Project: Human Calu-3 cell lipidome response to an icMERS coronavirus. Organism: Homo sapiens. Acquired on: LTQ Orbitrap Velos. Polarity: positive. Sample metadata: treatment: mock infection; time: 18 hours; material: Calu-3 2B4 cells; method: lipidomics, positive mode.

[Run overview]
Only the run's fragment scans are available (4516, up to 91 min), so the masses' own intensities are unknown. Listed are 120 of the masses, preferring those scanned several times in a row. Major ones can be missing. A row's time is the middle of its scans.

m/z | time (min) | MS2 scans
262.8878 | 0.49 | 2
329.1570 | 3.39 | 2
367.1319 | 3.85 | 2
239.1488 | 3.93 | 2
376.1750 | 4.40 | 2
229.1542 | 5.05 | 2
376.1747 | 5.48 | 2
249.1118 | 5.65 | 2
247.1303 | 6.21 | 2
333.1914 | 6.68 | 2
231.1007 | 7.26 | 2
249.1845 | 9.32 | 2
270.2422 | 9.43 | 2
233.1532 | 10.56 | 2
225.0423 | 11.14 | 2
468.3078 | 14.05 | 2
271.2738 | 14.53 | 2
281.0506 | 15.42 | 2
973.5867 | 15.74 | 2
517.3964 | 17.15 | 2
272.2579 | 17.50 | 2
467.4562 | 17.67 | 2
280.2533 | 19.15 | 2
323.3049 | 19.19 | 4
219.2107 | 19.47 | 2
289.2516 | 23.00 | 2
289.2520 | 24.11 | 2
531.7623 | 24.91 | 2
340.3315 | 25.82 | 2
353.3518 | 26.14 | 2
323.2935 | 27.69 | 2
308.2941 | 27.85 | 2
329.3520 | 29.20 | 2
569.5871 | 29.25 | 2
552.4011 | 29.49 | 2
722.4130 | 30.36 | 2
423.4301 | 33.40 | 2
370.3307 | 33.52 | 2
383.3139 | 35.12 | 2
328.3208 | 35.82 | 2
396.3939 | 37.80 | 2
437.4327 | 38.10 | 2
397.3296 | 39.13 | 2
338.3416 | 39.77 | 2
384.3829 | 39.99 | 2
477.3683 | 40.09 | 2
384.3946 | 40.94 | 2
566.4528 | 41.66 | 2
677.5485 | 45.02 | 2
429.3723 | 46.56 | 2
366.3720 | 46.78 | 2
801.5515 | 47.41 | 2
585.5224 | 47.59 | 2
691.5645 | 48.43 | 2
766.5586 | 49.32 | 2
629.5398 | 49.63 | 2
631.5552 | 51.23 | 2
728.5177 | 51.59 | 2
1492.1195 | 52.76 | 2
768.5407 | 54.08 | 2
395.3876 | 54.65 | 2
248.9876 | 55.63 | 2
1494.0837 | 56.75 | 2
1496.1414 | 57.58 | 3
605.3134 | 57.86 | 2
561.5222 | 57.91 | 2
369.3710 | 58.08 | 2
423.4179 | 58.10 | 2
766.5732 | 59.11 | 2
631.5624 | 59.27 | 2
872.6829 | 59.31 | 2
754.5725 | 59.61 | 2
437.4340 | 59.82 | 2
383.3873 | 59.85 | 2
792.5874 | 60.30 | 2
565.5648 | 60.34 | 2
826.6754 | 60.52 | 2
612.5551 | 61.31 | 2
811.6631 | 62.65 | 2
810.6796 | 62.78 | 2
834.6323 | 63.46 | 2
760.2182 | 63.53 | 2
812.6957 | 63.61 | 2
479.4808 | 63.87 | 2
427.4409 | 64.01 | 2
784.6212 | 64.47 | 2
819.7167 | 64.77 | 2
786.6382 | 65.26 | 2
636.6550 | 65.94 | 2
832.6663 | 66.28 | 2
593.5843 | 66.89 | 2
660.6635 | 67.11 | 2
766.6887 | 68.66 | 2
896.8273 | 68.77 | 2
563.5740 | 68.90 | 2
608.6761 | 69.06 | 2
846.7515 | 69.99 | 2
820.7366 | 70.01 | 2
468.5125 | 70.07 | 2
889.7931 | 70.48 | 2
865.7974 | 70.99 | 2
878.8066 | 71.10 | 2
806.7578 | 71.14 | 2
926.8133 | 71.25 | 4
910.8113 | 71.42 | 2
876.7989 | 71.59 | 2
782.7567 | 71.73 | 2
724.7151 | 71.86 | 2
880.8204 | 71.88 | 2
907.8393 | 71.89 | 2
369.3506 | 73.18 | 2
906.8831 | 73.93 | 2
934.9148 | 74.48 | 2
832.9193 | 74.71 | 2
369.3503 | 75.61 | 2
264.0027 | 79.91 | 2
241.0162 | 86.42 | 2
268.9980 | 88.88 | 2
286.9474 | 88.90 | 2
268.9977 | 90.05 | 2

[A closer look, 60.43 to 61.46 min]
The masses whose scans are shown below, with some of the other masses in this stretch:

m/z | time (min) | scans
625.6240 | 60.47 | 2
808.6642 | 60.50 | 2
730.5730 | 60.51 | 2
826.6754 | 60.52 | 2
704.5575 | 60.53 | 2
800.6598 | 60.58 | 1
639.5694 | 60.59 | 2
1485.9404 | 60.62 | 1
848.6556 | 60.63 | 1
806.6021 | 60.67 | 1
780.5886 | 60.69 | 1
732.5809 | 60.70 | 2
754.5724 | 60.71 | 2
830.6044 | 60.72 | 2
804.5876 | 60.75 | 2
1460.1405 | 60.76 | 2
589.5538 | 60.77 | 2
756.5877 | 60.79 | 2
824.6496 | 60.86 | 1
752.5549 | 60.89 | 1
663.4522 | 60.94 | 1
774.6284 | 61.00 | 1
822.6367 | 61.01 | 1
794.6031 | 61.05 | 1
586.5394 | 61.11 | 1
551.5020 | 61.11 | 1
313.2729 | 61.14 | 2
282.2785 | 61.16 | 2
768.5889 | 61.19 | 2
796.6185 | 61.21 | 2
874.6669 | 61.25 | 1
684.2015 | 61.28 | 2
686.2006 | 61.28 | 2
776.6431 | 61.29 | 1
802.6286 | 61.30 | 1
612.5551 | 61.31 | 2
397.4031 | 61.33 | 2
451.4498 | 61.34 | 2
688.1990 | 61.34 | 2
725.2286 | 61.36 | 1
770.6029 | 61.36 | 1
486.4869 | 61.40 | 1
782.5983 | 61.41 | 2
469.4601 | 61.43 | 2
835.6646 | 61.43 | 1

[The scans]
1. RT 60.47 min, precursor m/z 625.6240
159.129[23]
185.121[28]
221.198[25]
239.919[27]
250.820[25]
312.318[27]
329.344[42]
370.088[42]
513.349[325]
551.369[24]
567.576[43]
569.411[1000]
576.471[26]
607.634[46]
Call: Reads as inorganic or metal-containing ion. A better scan would help confirm this. Estimated probability 0.78.

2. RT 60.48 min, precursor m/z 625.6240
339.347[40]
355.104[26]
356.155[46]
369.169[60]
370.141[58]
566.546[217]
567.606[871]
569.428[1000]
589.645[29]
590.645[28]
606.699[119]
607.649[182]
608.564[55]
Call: Reads as inorganic or metal-containing ion. A better scan would help confirm this. Estimated probability 0.78.

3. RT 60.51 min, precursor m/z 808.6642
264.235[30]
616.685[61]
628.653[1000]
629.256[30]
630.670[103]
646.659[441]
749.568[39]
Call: Ion formula C48H90NO8+; adduct and structure open. A better scan would help confirm this. Estimated probability 0.96.

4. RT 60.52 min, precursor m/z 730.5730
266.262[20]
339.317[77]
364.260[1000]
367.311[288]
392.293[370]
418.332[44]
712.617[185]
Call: Best ion formula, uncertain: C41H81NO7P+. Estimated probability 0.85.
Peak formulas, by exact mass:
- 364.260: C18H39NO4P+

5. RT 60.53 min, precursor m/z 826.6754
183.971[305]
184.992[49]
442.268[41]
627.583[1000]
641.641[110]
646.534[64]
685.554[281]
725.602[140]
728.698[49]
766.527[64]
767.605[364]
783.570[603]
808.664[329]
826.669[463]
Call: Best ion formula, uncertain: C48H92NO9+.

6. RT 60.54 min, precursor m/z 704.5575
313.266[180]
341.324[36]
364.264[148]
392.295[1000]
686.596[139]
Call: Ion formula C39H79NO7P+; adduct and structure open. A better scan would help confirm this.

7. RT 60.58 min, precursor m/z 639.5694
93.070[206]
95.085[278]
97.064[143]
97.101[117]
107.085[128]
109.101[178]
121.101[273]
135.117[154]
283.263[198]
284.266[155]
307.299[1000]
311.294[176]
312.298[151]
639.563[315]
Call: Best ion formula, uncertain: C43H75O3+.
Peak formulas, by exact mass:
- 93.070: C7H9+
- 95.085: C7H11+
- 97.064: C6H9O+
- 97.101: C7H13+
- 107.085: C8H11+
- 109.101: C8H13+
- 121.101: C9H13+
- 135.117: C10H15+
- 283.263: C18H35O2+
- 307.299: C21H39O+
- 311.294: C20H39O2+
- 639.563: C43H75O3+ (precursor)

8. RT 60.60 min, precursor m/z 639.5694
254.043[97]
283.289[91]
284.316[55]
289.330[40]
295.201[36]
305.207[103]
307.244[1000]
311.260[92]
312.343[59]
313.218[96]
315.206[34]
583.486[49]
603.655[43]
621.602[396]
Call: Best ion formula, uncertain: C43H75O3+. A better scan would help confirm this.

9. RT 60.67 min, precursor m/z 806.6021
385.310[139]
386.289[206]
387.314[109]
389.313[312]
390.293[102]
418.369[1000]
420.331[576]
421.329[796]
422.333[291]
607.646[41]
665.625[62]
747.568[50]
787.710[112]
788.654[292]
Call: Best ion formula, uncertain: C47H85NO7P+. A better scan would help confirm this. Estimated probability 0.77.
Peak formulas, by exact mass:
- 385.310: C26H41O2+
- 387.314: C25H41NO2+•
- 418.369: C27H48NO2+
- 421.329: C26H45O4+
- 747.568: C45H80O6P+ (loss of C2H5NO)

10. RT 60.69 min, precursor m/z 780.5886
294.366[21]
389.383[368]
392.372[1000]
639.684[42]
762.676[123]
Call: Best ion formula, uncertain: C45H83NO7P+. A better scan would help confirm this. Much of the strong signal is not assigned to this ion.

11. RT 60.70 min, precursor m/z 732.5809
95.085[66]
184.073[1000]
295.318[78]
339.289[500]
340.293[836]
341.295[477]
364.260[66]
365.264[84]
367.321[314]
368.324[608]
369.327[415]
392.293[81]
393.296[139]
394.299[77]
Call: Small ions: 95.085 C7H11+.

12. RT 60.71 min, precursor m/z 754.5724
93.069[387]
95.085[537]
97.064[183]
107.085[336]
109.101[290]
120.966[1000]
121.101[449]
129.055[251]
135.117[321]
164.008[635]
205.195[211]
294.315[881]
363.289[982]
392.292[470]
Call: Ion formula C43H81NO7P+; adduct and structure open. Estimated probability 0.99. Likely class: Glycerophospholipids.
Peak formulas, by exact mass:
- 93.069: C7H9+
- 95.085: C7H11+
- 97.064: C6H9O+
- 107.085: C8H11+
- 109.101: C8H13+
- 121.101: C9H13+
- 129.055: C6H9O3+
- 135.117: C10H15+
- 205.195: C15H25+
- 294.315: C20H40N+
- 363.289: C23H39O3+
- 392.292: C20H43NO4P+

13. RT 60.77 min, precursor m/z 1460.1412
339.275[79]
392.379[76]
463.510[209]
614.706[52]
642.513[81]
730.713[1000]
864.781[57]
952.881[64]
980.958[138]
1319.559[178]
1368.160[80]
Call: Best ion formula, uncertain: C82H161N2O14P2+. Another ion of the same compound would help confirm this. Much of the strong signal is not assigned to this ion.

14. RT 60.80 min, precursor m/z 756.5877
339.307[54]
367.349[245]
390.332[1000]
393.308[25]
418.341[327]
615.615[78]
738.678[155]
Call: Ion formula C43H83NO7P+; adduct and structure open. A better scan would help confirm this.

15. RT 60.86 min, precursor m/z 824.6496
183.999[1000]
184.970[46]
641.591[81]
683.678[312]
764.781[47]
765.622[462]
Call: Best ion formula, uncertain: C48H91NO7P+. A better scan would help confirm this.

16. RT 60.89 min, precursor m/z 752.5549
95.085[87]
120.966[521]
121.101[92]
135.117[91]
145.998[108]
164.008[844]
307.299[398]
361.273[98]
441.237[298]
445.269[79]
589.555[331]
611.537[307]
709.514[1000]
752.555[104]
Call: Likely the lipid PE O-36:2 (C41H80NO7P, [M+Na]+). Another ion of the same compound would help confirm this. Estimated probability 0.81.
Peak formulas, by exact mass:
- 95.085: C7H11+
- 121.101: C9H13+
- 135.117: C10H15+
- 145.998: C2H6NNaO3P+
- 164.008: C2H8NNaO4P+
- 307.299: C21H39O+
- 361.273: C23H37O3+
- 441.237: C21H39NaO6P+
- 445.269: C21H43NaO6P+
- 611.537: C39H72NaO3+
- 709.514: C39H75NaO7P+ (loss of C2H5N)
- 752.555: C41H80NNaO7P+ (precursor)

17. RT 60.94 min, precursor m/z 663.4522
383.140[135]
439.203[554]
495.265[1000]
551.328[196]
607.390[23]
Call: Likely Tris(2,4-di-tert-butylphenyl)phosphate, CC(C)(C)c1ccc(OP(=O)(Oc2ccc(C(C)(C)C)cc2C(C)(C)C)Oc2ccc(C(C)(C)C)cc2C(C)(C)C)c(C(C)(C)C)c1 or a close isomer (C42H63O4P, [M+H]+). Estimated probability 0.83.
Peak formulas, by exact mass:
- 383.140: C22H24O4P+
- 439.203: C26H32O4P+
- 495.265: C30H40O4P+
- 551.328: C34H48O4P+
Ranked candidates for C42H63O4P [M+H]+:
- Tris(2,4-di-tert-butylphenyl)phosphate, CC(C)(C)c1ccc(OP(=O)(Oc2ccc(C(C)(C)C)cc2C(C)(C)C)Oc2ccc(C(C)(C)C)cc2C(C)(C)C)c(C(C)(C)C)c1 43%
- tris(3,5-ditert-butylphenyl) phosphate, CC(C)(C)c1cc(OP(=O)(Oc2cc(C(C)(C)C)cc(C(C)(C)C)c2)Oc2cc(C(C)(C)C)cc(C(C)(C)C)c2)cc(C(C)(C)C)c1 3%
- not listed 54%

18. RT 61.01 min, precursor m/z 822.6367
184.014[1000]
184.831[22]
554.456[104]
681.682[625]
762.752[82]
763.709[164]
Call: Likely the lipid PC O-40:5 (C48H88NO7P, [M+H]+). A better scan would help confirm this. Estimated probability 0.78.

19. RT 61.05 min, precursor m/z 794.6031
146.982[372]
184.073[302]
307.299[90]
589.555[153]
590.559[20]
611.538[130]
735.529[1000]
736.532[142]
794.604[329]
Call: A weak lead: PC O-36:2, C44H86NO7P, [M+Na]+. Estimated probability 0.65.
Peak formulas, by exact mass:
- 146.982: C2H5NaO4P+
- 307.299: C21H39O+
- 589.555: C39H73O3+
- 735.529: C41H77NaO7P+ (loss of C3H9N)
- 794.604: C44H86NNaO7P+ (precursor)

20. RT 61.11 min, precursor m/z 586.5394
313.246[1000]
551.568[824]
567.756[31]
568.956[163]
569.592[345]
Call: Best ion formula, uncertain: C35H72NO5+. A better scan would help confirm this. Much of the strong signal is not assigned to this ion.

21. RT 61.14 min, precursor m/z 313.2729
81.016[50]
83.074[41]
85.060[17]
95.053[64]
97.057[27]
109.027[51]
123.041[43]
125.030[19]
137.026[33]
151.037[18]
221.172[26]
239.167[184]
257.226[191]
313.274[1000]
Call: Best ion formula, uncertain: C19H37O3+.

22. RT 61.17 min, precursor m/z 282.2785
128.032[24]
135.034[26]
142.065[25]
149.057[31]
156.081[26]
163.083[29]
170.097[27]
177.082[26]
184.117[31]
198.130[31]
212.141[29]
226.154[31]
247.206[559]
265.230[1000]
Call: Ion formula C18H36NO+; adduct and structure open. A better scan would help confirm this. Much of the strong signal is not assigned to this ion.

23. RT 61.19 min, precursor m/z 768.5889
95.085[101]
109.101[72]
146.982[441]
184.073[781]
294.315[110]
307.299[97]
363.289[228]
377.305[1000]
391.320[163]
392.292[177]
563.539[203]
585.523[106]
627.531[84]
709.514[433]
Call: Best ion formula, uncertain: C44H83NO7P+. A better scan would help confirm this. Estimated probability 0.70.
Peak formulas, by exact mass:
- 95.085: C7H11+
- 109.101: C8H13+
- 184.073: C5H15NO4P+
- 294.315: C20H40N+
- 307.299: C21H39O+
- 363.289: C23H39O3+
- 377.305: C24H41O3+
- 391.320: C25H43O3+
- 392.292: C20H43NO4P+
- 563.539: C37H71O3+
- 585.523: C39H69O3+
- 627.531: C41H71O4+
- 709.514: C41H74O7P+ (loss of C3H9N)

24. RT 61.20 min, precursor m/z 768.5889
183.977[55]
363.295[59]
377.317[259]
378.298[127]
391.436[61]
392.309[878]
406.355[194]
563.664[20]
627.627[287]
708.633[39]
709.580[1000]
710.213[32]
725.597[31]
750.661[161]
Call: Best ion formula, uncertain: C44H83NO7P+. A better scan would help confirm this.

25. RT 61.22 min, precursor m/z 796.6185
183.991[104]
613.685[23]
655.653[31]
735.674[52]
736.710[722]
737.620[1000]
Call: Best ion formula, uncertain: C46H87NO7P+. Estimated probability 0.59.
Peak formulas, by exact mass:
- 737.620: C45H86O5P+ (loss of CHNO2)

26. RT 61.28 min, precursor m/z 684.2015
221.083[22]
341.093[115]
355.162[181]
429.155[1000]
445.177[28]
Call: Reads as siloxane background ion. A better scan would help confirm this. Estimated probability 0.93.

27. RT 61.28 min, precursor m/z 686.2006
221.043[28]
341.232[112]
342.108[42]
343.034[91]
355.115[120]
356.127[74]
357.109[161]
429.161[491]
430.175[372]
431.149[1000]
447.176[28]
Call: Reads as siloxane background ion. A better scan would help confirm this. Estimated probability 0.93.

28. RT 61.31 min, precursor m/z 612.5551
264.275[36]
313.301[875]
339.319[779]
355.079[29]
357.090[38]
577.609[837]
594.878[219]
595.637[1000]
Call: Best ion formula, uncertain: C37H74NO5+. A better scan would help confirm this. Much of the strong signal is not assigned to this ion.

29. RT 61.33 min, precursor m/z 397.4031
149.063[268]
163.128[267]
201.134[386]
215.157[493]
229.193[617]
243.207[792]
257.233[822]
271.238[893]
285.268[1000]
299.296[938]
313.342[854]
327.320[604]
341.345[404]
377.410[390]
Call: Best ion formula, uncertain: C26H53O2+. Much of the strong signal is not assigned to this ion.

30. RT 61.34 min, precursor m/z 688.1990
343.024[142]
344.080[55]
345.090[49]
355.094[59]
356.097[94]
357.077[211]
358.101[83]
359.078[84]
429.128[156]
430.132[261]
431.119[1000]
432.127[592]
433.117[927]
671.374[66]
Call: Candidate ion formulas, none certain: C29H39NO16P+, score 0.19.

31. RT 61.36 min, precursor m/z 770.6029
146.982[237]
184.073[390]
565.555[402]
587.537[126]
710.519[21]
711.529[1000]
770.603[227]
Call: Best ion formula, uncertain: C42H86NNaO7P+. Estimated probability 0.81.
Peak formulas, by exact mass:
- 146.982: C2H5NaO4P+
- 565.555: C37H73O3+
- 711.529: C39H77NaO7P+ (loss of C3H9N)
- 770.603: C42H86NNaO7P+ (precursor)

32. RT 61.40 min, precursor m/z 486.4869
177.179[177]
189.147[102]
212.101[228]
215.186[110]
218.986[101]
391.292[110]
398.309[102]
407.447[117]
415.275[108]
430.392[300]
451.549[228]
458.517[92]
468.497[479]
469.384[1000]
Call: Best ion formula, uncertain: C30H64NO3+. A better scan would help confirm this.

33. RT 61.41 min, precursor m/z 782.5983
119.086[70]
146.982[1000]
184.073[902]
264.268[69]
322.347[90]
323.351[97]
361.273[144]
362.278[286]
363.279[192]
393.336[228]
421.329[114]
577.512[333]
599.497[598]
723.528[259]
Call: Neutral losses: C3H9N to 723.528. Small ions: 119.086 C9H11+.

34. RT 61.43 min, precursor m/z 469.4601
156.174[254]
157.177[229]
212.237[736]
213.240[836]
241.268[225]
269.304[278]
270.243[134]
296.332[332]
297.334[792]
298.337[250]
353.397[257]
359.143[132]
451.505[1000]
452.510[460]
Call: Best ion formula, uncertain: C30H61O3+. A better scan would help confirm this.

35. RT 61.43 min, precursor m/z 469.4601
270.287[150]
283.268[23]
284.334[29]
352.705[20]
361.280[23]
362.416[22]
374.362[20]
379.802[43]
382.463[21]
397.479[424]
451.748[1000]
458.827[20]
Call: Best ion formula, uncertain: C30H61O3+. A better scan would help confirm this. Much of the strong signal is not assigned to this ion.

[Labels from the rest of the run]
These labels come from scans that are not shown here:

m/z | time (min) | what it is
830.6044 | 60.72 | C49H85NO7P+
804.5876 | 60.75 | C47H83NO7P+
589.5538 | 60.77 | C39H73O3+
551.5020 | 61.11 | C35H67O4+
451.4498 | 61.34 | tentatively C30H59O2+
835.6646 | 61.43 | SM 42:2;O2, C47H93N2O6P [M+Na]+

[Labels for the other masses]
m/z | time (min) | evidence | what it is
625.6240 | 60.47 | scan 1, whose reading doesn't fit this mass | unknown
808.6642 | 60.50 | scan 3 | probably C48H90NO8+
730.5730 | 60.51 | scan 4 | tentatively C41H81NO7P+
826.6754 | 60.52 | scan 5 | tentatively C48H92NO9+
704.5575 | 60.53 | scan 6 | probably C39H79NO7P+
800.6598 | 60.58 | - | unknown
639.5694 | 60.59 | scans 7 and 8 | tentatively C43H75O3+
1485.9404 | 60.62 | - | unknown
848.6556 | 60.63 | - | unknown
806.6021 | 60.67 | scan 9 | tentatively C47H85NO7P+
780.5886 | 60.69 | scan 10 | tentatively C45H83NO7P+ (the spectrum may be mixed)
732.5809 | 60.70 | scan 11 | unknown
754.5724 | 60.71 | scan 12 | C43H81NO7P+
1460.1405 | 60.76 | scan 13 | tentatively C82H161N2O14P2+ (the spectrum may be mixed)
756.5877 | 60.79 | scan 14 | probably C43H83NO7P+
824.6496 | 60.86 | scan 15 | tentatively C48H91NO7P+
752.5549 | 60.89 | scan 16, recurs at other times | likely PE O-36:2, C41H80NO7P [M+Na]+ (perhaps background, or a peak's tail)
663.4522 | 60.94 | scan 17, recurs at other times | likely Tris(2,4-di-tert-butylphenyl)phosphate or an isomer, C42H63O4P [M+H]+, usually a lab contaminant (perhaps background, or a peak's tail)
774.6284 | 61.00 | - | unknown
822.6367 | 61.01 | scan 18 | likely PC O-40:5, C48H88NO7P [M+H]+
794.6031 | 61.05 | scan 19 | tentatively PC O-36:2, C44H86NO7P [M+Na]+
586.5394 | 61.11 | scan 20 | tentatively C35H72NO5+ (the spectrum may be mixed)
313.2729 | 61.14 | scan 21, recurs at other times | tentatively C19H37O3+ (perhaps background, or a peak's tail)
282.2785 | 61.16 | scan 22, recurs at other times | probably C18H36NO+ (the spectrum may be mixed) (perhaps background, or a peak's tail)
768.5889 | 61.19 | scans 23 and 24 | tentatively C44H83NO7P+
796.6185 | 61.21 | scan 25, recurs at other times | tentatively C46H87NO7P+ (perhaps background, or a peak's tail)
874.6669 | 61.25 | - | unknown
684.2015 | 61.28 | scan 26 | probably a siloxane background ion
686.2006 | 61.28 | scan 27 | probably a siloxane background ion
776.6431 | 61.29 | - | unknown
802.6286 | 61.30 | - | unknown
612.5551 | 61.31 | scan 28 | tentatively C37H74NO5+ (the spectrum may be mixed)
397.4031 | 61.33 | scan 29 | tentatively C26H53O2+ (the spectrum may be mixed)
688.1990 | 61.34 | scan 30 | unknown
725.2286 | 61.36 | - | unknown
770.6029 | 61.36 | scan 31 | tentatively C42H86NNaO7P+
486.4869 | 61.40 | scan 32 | tentatively C30H64NO3+
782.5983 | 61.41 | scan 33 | unknown
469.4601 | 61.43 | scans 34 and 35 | tentatively C30H61O3+